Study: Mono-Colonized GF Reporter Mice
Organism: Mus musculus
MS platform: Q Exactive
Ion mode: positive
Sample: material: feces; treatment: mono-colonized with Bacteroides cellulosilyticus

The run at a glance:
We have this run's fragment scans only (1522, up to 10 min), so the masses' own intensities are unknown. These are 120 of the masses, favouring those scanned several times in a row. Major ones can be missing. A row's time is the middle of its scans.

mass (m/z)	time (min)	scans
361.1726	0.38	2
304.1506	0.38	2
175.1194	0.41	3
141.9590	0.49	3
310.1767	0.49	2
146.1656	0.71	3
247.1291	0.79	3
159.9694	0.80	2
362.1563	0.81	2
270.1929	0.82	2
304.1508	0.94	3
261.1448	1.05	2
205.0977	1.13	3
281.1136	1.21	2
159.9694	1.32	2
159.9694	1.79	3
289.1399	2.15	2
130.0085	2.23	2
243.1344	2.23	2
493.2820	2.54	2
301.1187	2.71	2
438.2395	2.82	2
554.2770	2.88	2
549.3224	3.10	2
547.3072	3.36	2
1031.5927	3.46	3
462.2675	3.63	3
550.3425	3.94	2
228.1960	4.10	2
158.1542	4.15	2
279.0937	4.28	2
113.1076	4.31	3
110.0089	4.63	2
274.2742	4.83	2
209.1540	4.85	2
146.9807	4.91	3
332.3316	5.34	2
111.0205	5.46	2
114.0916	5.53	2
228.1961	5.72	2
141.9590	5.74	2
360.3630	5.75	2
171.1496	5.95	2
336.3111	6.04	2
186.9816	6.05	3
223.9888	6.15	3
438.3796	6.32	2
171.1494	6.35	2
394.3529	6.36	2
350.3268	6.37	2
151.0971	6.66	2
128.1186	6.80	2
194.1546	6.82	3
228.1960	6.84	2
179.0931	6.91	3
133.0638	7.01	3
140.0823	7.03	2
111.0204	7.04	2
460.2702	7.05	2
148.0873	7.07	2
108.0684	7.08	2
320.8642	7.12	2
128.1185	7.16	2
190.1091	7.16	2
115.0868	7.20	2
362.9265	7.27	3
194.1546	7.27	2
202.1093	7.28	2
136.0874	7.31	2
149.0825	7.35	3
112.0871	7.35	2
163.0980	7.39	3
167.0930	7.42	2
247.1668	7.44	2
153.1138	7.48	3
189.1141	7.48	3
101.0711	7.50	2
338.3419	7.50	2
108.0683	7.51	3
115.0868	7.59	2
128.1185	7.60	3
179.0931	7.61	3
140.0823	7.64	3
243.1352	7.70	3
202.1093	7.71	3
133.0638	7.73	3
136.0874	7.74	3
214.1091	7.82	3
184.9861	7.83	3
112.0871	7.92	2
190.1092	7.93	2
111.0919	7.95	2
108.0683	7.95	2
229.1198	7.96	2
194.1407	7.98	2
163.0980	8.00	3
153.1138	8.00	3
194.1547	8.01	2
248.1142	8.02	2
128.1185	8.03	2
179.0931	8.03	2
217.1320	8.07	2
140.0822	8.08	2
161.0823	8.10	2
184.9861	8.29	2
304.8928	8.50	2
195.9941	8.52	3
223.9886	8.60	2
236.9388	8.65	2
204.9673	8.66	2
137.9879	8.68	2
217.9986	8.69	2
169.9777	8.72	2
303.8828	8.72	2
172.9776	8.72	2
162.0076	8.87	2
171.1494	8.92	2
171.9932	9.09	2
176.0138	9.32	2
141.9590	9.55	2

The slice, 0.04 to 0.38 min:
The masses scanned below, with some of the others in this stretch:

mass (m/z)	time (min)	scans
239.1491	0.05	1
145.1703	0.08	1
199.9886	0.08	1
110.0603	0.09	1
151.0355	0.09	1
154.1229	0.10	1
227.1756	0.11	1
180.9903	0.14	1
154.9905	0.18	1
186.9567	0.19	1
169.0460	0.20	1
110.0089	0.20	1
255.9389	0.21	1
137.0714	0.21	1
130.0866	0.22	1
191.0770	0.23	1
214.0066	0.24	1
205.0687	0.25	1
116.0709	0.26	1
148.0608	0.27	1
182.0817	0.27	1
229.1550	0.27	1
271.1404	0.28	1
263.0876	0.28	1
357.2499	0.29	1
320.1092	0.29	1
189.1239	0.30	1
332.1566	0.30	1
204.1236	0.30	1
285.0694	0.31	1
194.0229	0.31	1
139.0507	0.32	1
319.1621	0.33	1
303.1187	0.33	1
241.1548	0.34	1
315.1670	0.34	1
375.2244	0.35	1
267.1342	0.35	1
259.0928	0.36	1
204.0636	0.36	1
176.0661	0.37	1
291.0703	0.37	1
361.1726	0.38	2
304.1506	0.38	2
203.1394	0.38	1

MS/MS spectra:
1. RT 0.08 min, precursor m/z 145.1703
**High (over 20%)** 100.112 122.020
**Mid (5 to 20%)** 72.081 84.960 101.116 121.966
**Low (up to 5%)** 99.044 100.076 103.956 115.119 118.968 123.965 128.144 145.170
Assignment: C8H21N2+; most likely C8H20N2 as [M+H]+. No structure assigned. Class: Organonitrogen compounds.
Annotated peaks:
  72.081 C4H10N+ (loss of C4H11N)
  100.112 C6H14N+ (loss of C2H7N)
  145.170 C8H21N2+ (precursor)

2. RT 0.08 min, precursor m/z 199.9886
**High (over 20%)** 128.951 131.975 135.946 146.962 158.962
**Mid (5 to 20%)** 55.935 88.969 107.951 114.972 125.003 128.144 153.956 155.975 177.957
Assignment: Likely inorganic or metal-containing ion.

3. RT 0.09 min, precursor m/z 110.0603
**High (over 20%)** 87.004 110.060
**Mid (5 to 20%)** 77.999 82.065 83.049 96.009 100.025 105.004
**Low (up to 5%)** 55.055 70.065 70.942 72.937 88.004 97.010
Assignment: The ion is C6H8NO+. A better scan would help confirm this. Some main peaks are unassigned, so the spectrum may be mixed.

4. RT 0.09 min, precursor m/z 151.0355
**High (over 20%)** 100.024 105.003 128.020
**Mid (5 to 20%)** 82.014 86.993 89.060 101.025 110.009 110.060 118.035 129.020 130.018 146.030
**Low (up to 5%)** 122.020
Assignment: Probably not a sample metabolite as such: magnesium adduct ion, MgC5H7N2O2+.

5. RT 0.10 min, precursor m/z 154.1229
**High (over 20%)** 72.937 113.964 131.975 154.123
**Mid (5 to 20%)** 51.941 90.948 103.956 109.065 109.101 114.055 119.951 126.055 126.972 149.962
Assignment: Ion formula probably C9H16NO+. A better scan would help confirm this. Some main peaks are unassigned, so the spectrum may be mixed.

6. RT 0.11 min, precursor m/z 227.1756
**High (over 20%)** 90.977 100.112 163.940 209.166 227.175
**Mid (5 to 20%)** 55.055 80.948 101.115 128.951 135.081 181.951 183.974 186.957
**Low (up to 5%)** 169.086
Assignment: Ion formula probably C12H23N2O2+.
Chance of each structure for C12H22N2O2 [M+H]+:
  1,8-diazacyclotetradecane-2,7-dione, O=C1CCCCC(=O)NCCCCCCN1 (24%)
  none of these (76%)
Annotated peaks:
  55.055 C4H7+
  100.112 C6H14N+
  135.081 C9H11O+
  209.166 C12H21N2O+ (loss of H2O)
  227.175 C12H23N2O2+ (precursor)

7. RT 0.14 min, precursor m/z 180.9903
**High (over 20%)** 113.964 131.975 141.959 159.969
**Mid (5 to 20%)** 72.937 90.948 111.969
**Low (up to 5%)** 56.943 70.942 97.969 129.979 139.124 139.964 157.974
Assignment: Likely inorganic or metal-containing ion.

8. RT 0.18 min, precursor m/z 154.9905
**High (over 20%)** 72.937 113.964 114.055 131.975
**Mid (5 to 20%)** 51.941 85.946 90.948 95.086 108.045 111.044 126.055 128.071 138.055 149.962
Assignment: Probably not a sample metabolite as such: iron adduct ion, FeC4H7N2O+.

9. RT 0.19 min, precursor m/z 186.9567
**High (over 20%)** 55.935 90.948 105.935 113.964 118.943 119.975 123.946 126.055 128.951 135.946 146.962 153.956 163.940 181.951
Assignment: Likely inorganic or metal-containing ion.

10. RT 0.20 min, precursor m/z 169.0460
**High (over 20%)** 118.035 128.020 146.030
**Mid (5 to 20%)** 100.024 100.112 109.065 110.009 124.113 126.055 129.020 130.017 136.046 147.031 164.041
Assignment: No confident match or formula.

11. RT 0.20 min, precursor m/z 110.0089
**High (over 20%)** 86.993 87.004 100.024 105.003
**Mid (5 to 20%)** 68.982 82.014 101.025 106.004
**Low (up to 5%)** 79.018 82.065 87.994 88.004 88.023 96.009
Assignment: Probably not a sample metabolite as such: magnesium adduct ion, MgC3H4NO2+.

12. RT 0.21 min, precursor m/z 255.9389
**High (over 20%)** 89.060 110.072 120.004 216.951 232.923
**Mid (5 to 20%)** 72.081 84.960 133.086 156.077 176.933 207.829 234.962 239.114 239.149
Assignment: Likely inorganic or metal-containing ion. A better scan would help confirm this.

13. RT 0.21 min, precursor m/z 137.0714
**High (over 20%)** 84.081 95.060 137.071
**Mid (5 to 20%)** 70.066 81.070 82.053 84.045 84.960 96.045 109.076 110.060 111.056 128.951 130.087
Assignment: The ion is C7H9N2O+.
Annotated peaks:
  70.066 C4H8N+ (loss of C3HNO)
  81.070 C6H9+ (loss of CN2O)
  84.045 C4H6NO+ (loss of C3H3N)
  95.060 C5H7N2+ (loss of C2H2O)
  96.045 C5H6NO+ (loss of C2H3N)
  109.076 C6H9N2+ (loss of CO)
  110.060 C6H8NO+ (loss of HCN)
  111.056 C5H7N2O+ (loss of C2H2)
  137.071 C7H9N2O+ (precursor)

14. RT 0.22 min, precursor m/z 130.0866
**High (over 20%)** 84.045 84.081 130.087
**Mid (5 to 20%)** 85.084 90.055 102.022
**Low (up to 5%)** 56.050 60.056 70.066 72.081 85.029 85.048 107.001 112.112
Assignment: Tentatively Pipecolic acid, O=C(O)C1CCCCN1 (C6H11NO2, [M+H]+). Class: Carboxylic acids and derivatives.
Chance of each structure for C6H11NO2 [M+H]+:
  Pipecolic acid, O=C(O)C1CCCCN1 (68%)
  none of these (32%)
Annotated peaks:
  72.081 C4H10N+ (loss of C2H2O2)
  84.045 C4H6NO+ (loss of C2H6O)
  84.081 C5H10N+ (loss of CH2O2)
  90.055 C3H8NO2+ (loss of C3H4)
  130.087 C6H12NO2+ (precursor)

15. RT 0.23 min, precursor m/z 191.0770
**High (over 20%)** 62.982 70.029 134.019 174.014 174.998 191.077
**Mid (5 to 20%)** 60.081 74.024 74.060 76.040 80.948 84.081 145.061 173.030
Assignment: Small ions: 145.061 C5H9N2O3+, 76.040 C2H6NO2+, 74.024 C2H4NO2+.

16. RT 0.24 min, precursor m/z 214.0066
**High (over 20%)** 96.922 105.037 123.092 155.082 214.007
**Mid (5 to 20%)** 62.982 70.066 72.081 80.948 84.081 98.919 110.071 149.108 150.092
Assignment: Unassigned.

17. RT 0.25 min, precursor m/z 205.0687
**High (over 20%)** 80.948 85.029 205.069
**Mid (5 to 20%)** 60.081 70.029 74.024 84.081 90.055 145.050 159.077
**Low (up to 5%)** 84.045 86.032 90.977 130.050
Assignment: Ion formula probably C6H14NaO6+.

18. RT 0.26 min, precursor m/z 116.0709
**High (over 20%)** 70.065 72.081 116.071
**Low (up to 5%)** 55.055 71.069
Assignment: C5H10NO2+; most likely C5H9NO2 as [M+H]+. No structure assigned. Class: Carboxylic acids and derivatives.
Chance of each structure for C5H9NO2 [M+H]+:
  Proline, O=C(O)C1CCCN1 (33%)
  2-imino-3-methylbutanoic acid, CC(C)C(=N)C(=O)O (4%)
  2-(prop-1-enylamino)acetic acid, CC=CNCC(=O)O (3%)
  none of these (60%)
Annotated peaks:
  70.065 C4H8N+ (loss of CH2O2)
  72.081 C4H10N+ (loss of CO2)
  116.071 C5H10NO2+ (precursor)

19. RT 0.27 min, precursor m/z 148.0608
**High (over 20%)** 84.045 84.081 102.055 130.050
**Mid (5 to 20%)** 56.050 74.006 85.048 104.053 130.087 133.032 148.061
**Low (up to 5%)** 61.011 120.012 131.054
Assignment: glutamic acid, NC(CCC(=O)O)C(=O)O; C5H9NO4, [M+H]+. No standard was run. Class: Carboxylic acids and derivatives.
Chance of each structure for C5H9NO4 [M+H]+:
  glutamic acid, NC(CCC(=O)O)C(=O)O (99%)
  none of these (1%)
Annotated peaks:
  56.050 C3H6N+ (loss of C2H4O4)
  84.045 C4H6NO+ (loss of CH2O2 + H2O)
  102.055 C4H8NO2+ (loss of CH2O2)
  130.050 C5H8NO3+ (loss of H2O)
  148.061 C5H10NO4+ (precursor)

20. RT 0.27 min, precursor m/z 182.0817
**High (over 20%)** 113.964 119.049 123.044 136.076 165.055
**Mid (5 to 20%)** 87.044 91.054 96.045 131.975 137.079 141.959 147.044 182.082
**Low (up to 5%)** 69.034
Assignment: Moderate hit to Tyrosine, NC(Cc1ccc(O)cc1)C(=O)O; C9H11NO3 as [M+H]+. The formula is firmer than the structure. Belongs to Organic acids and derivatives / Carboxylic acids and derivatives.
Annotated peaks:
  91.054 C7H7+ (loss of C2H5NO3)
  119.049 C8H7O+ (loss of CH5NO2)
  123.044 C7H7O2+ (loss of C2H5NO)
  136.076 C8H10NO+ (loss of CH2O2)
  147.044 C9H7O2+ (loss of H2O + NH3)
  165.055 C9H9O3+ (loss of NH3)
  182.082 C9H12NO3+ (precursor)

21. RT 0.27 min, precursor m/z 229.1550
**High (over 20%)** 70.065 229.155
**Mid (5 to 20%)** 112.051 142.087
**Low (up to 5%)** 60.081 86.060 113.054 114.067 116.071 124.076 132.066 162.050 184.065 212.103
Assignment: The ion is C11H21N2O3+.
Chance of each structure for C11H20N2O3 [M]+:
  Tmap, CC(C(=O)N1CCCC1C(=O)[O-])[N+](C)(C)C (11%)
  none of these (89%)
Annotated peaks:
  60.081 C3H10N+
  70.065 C4H8N+
  86.060 C4H8NO+
  116.071 C5H10NO2+
  124.076 C7H10NO+
  132.066 C5H10NO3+ (loss of C6H11N)
  142.087 C7H12NO2+ (loss of C4H9NO)
  229.155 C11H21N2O3+ (precursor)

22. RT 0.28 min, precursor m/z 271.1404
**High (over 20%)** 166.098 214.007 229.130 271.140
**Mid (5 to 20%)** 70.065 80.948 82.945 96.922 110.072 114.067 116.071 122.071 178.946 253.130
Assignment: Tentatively CC(=O)NC(CCCNc1nc(O)c(C)[nH]1)C(=O)O (C11H18N4O4, [M+H]+). Class: Carboxylic acids and derivatives.
Chance of each structure for C11H18N4O4 [M+H]+:
  CC(=O)NC(CCCNc1nc(O)c(C)[nH]1)C(=O)O (57%)
  none of these (43%)
Annotated peaks:
  70.065 C4H8N+
  110.072 C5H8N3+
  114.067 C4H8N3O+
  116.071 C5H10NO2+
  122.071 C6H8N3+
  166.098 C8H12N3O+
  229.130 C9H17N4O3+ (loss of C2H2O)
  253.130 C11H17N4O3+ (loss of H2O)
  271.140 C11H19N4O4+ (precursor)

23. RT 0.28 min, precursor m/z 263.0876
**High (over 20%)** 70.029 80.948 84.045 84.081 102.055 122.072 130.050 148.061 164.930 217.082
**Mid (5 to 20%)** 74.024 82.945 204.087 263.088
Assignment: The ion is C9H15N2O7+.
Annotated peaks:
  70.029 C3H4NO+
  74.024 C2H4NO2+
  84.045 C4H6NO+
  84.081 C5H10N+
  102.055 C4H8NO2+
  130.050 C5H8NO3+
  148.061 C5H10NO4+
  204.087 C8H14NO5+ (loss of CHNO2)
  217.082 C8H13N2O5+ (loss of CH2O2)
  263.088 C9H15N2O7+ (precursor)

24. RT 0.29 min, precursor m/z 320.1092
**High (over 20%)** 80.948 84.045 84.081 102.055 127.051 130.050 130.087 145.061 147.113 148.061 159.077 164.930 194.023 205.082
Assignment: [M+H]+ of C11H17N3O8; a weak lead is Asp-Gly-Glu, NC(CC(=O)O)C(=O)NCC(=O)NC(CCC(=O)O)C(=O)O or something close to it.
Annotated peaks:
  84.045 C4H6NO+
  84.081 C5H10N+
  102.055 C4H8NO2+
  127.051 C5H7N2O2+
  130.050 C5H8NO3+
  130.087 C6H12NO2+
  145.061 C5H9N2O3+
  147.113 C6H15N2O2+
  148.061 C5H10NO4+
  159.077 C6H11N2O3+
  205.082 C7H13N2O5+

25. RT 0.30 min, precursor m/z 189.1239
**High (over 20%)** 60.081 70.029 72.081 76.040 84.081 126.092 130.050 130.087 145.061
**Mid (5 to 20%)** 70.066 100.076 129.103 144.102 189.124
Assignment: C8H17N2O3+; most likely C8H16N2O3 as [M+H]+. No structure assigned. Class: Carboxylic acids and derivatives.
Chance of each structure for C8H16N2O3 [M+H]+:
  N-alpha-acetyllysine, CC(=O)NC(CCCCN)C(=O)O (9%)
  CC(C)NC(=O)CCC(N)C(=O)O (3%)
  none of these (88%)
Annotated peaks:
  60.081 C3H10N+
  70.029 C3H4NO+
  70.066 C4H8N+
  72.081 C4H10N+
  76.040 C2H6NO2+
  84.081 C5H10N+
  100.076 C5H10NO+ (loss of C3H7NO2)
  126.092 C7H12NO+ (loss of CH5NO2)
  129.103 C6H13N2O+ (loss of C2H4O2)
  130.050 C5H8NO3+ (loss of C3H9N)
  130.087 C6H12NO2+ (loss of C2H5NO)
  144.102 C7H14NO2+ (loss of CH3NO)
  145.061 C5H9N2O3+ (loss of C3H8)
  189.124 C8H17N2O3+ (precursor)

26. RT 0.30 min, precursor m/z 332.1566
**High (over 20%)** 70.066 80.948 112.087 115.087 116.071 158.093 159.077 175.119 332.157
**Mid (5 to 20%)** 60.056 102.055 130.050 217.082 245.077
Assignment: C12H22N5O6+; most likely C12H21N5O6 as [M+H]+. No structure assigned.
Annotated peaks:
  70.066 C4H8N+
  102.055 C4H8NO2+
  112.087 C5H10N3+
  115.087 C5H11N2O+
  116.071 C5H10NO2+
  130.050 C5H8NO3+
  158.093 C6H12N3O2+
  159.077 C6H11N2O3+
  175.119 C6H15N4O2+
  217.082 C8H13N2O5+
  245.077 C9H13N2O6+ (loss of C3H9N3)
  332.157 C12H22N5O6+ (precursor)

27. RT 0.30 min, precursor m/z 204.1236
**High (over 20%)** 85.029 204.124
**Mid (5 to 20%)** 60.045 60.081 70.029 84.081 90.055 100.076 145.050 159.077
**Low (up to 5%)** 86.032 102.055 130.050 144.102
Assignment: The ion is C9H18NO4+.
Annotated peaks:
  60.045 C2H6NO+
  60.081 C3H10N+
  70.029 C3H4NO+
  84.081 C5H10N+
  85.029 C4H5O2+
  90.055 C3H8NO2+
  100.076 C5H10NO+
  102.055 C4H8NO2+
  130.050 C5H8NO3+ (loss of C4H10O)
  145.050 C6H9O4+ (loss of C3H9N)
  204.124 C9H18NO4+ (precursor)

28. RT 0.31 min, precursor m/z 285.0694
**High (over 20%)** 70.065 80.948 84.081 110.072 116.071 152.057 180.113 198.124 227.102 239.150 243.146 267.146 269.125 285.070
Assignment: Ion formula probably C9H14N2NaO7+.

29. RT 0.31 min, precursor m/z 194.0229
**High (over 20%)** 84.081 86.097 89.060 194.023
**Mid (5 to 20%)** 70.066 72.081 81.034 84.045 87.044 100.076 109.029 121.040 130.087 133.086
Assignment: Small ions: 89.060 C4H9O2+, 87.044 C4H7O2+, 84.045 C4H6NO+, 81.034 C5H5O+, 70.066 C4H8N+. Often a marker: 89.060 (polyethylene glycol unit), 84.045 (glutamate or glutamine fragment), 70.066 (proline immonium); isomers are possible.

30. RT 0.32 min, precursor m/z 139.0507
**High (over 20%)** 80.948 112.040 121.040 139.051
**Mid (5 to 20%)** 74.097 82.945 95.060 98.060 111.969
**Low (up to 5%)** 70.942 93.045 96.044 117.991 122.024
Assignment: C6H7N2O2+; most likely C6H6N2O2 as [M+H]+. No structure assigned.
Chance of each structure for C6H6N2O2 [M+H]+:
  2-aminonicotinic acid, Nc1ncccc1C(=O)O (9%)
  Urocanic acid, O=C(O)C=Cc1cnc[nH]1 (8%)
  none of these (83%)
Annotated peaks:
  95.060 C5H7N2+ (loss of CO2)
  96.044 C5H6NO+ (loss of HNCO)
  112.040 C5H6NO2+ (loss of HCN)
  121.040 C6H5N2O+ (loss of H2O)
  139.051 C6H7N2O2+ (precursor)

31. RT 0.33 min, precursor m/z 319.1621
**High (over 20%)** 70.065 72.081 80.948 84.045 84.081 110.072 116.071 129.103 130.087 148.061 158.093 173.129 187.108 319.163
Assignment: C12H23N4O6+; most likely C12H22N4O6 as [M+H]+. No structure assigned.
Annotated peaks:
  70.065 C4H8N+
  72.081 C4H10N+
  84.045 C4H6NO+
  84.081 C5H10N+
  110.072 C5H8N3+
  116.071 C5H10NO2+
  129.103 C6H13N2O+
  130.087 C6H12NO2+
  148.061 C5H10NO4+
  158.093 C6H12N3O2+
  173.129 C8H17N2O2+
  187.108 C8H15N2O3+
  319.163 C12H23N4O6+ (precursor)

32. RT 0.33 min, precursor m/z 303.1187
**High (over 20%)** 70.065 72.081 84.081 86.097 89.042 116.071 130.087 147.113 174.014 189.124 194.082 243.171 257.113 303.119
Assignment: C12H19N2O7+; most likely C12H18N2O7 as [M+H]+. No structure assigned.
Annotated peaks:
  70.065 C4H8N+
  72.081 C4H10N+
  84.081 C5H10N+
  86.097 C5H12N+
  116.071 C5H10NO2+
  130.087 C6H12NO2+
  147.113 C6H15N2O2+
  189.124 C8H17N2O3+
  194.082 C10H12NO3+
  257.113 C11H17N2O5+ (loss of CH2O2)
  303.119 C12H19N2O7+ (precursor)

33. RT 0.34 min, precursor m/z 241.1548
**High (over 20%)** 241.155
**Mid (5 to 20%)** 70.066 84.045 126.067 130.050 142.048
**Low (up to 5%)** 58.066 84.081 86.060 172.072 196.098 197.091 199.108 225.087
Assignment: Ion formula probably C12H21N2O3+. A better scan would help confirm this.
Annotated peaks:
  58.066 C3H8N+
  70.066 C4H8N+
  84.045 C4H6NO+
  84.081 C5H10N+
  86.060 C4H8NO+
  130.050 C5H8NO3+
  196.098 C10H14NO3+ (loss of C2H7N)
  199.108 C9H15N2O3+ (loss of C3H6)
  241.155 C12H21N2O3+ (precursor)

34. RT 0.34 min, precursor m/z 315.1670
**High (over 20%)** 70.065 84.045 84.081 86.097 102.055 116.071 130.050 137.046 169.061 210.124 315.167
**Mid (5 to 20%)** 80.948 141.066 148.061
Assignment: Ion formula probably C13H23N4O5+.
Annotated peaks:
  70.065 C4H8N+
  84.045 C4H6NO+
  84.081 C5H10N+
  86.097 C5H12N+
  102.055 C4H8NO2+
  116.071 C5H10NO2+
  130.050 C5H8NO3+
  137.046 C5H5N4O+
  141.066 C6H9N2O2+
  148.061 C5H10NO4+
  169.061 C7H9N2O3+
  210.124 C10H16N3O2+
  315.167 C13H23N4O5+ (precursor)

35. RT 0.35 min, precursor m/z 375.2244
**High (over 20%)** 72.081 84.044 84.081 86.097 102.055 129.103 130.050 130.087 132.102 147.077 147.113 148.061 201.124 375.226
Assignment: C16H31N4O6+; most likely C16H30N4O6 as [M+H]+. No structure assigned.
Chance of each structure for C16H30N4O6 [M+H]+:
  glutamylvalyllysine, CC(C)C(NC(=O)C(N)CCC(=O)O)C(=O)NC(CCCCN)C(=O)O (22%)
  aspartylleucyllysine, CC(C)CC(NC(=O)C(N)CC(=O)O)C(=O)NC(CCCCN)C(=O)O (4%)
  valylglutamyllysine, CC(C)C(N)C(=O)NC(CCC(=O)O)C(=O)NC(CCCCN)C(=O)O (3%)
  isoleucylaspartyllysine, CCC(C)C(N)C(=O)NC(CC(=O)O)C(=O)NC(CCCCN)C(=O)O (3%)
  none of these (68%)
Annotated peaks:
  72.081 C4H10N+
  84.044 C4H6NO+
  84.081 C5H10N+
  86.097 C5H12N+
  102.055 C4H8NO2+
  129.103 C6H13N2O+
  130.050 C5H8NO3+
  130.087 C6H12NO2+
  132.102 C6H14NO2+
  147.077 C5H11N2O3+
  147.113 C6H15N2O2+
  148.061 C5H10NO4+
  201.124 C9H17N2O3+
  375.226 C16H31N4O6+ (precursor)

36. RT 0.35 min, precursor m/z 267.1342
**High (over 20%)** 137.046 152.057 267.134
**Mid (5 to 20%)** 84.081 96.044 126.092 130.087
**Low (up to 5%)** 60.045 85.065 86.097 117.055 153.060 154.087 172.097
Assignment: The ion is C13H19N2O4+. A better scan would help confirm this.

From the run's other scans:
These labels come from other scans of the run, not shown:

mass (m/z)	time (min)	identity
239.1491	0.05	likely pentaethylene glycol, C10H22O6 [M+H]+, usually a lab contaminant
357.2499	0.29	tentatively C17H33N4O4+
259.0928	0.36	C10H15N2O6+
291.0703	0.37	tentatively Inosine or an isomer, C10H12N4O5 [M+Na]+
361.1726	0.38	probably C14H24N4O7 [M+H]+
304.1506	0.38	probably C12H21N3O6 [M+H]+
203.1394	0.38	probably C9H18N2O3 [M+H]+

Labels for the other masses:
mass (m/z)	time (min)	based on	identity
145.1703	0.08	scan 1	probably C8H20N2 [M+H]+
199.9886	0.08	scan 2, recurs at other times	probably an inorganic or metal-containing ion (perhaps background, or a peak's tail)
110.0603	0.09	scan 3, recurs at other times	probably C6H8NO+ (the spectrum may be mixed) (perhaps background, or a peak's tail)
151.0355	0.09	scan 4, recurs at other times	probably a magnesium adduct ion (perhaps background, or a peak's tail)
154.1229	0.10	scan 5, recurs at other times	tentatively C9H16NO+ (the spectrum may be mixed) (perhaps background, or a peak's tail)
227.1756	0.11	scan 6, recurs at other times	tentatively C12H23N2O2+ (perhaps background, or a peak's tail)
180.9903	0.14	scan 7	probably an inorganic or metal-containing ion
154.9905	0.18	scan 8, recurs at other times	probably an iron adduct ion (perhaps background, or a peak's tail)
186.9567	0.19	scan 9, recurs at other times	probably an inorganic or metal-containing ion (perhaps background, or a peak's tail)
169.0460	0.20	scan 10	not assigned
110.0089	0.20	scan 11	probably a magnesium adduct ion
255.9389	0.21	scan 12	probably an inorganic or metal-containing ion
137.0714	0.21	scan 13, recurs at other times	C7H9N2O+ (perhaps background, or a peak's tail)
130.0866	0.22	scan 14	tentatively Pipecolic acid, C6H11NO2 [M+H]+
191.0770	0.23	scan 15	not assigned
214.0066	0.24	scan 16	not assigned
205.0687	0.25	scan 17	tentatively C6H14NaO6+
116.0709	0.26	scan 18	probably C5H9NO2 [M+H]+
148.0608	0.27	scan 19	glutamic acid, C5H9NO4 [M+H]+
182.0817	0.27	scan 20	tentatively Tyrosine or an isomer, C9H11NO3 [M+H]+
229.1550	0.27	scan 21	C11H21N2O3+
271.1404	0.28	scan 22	tentatively CC(=O)NC(CCCNc1nc(O)c(C)[nH]1)C(=O)O, C11H18N4O4 [M+H]+
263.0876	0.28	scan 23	C9H15N2O7+
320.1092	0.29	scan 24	tentatively Asp-Gly-Glu or an isomer, C11H17N3O8 [M+H]+
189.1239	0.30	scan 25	probably C8H16N2O3 [M+H]+
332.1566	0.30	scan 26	probably C12H21N5O6 [M+H]+
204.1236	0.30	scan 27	C9H18NO4+
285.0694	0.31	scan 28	tentatively C9H14N2NaO7+
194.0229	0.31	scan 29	not assigned
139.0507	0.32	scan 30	probably C6H6N2O2 [M+H]+
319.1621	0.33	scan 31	probably C12H22N4O6 [M+H]+
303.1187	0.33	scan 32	probably C12H18N2O7 [M+H]+
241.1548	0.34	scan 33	tentatively C12H21N2O3+
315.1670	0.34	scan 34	tentatively C13H23N4O5+
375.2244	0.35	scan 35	probably C16H30N4O6 [M+H]+
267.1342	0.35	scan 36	probably C13H19N2O4+
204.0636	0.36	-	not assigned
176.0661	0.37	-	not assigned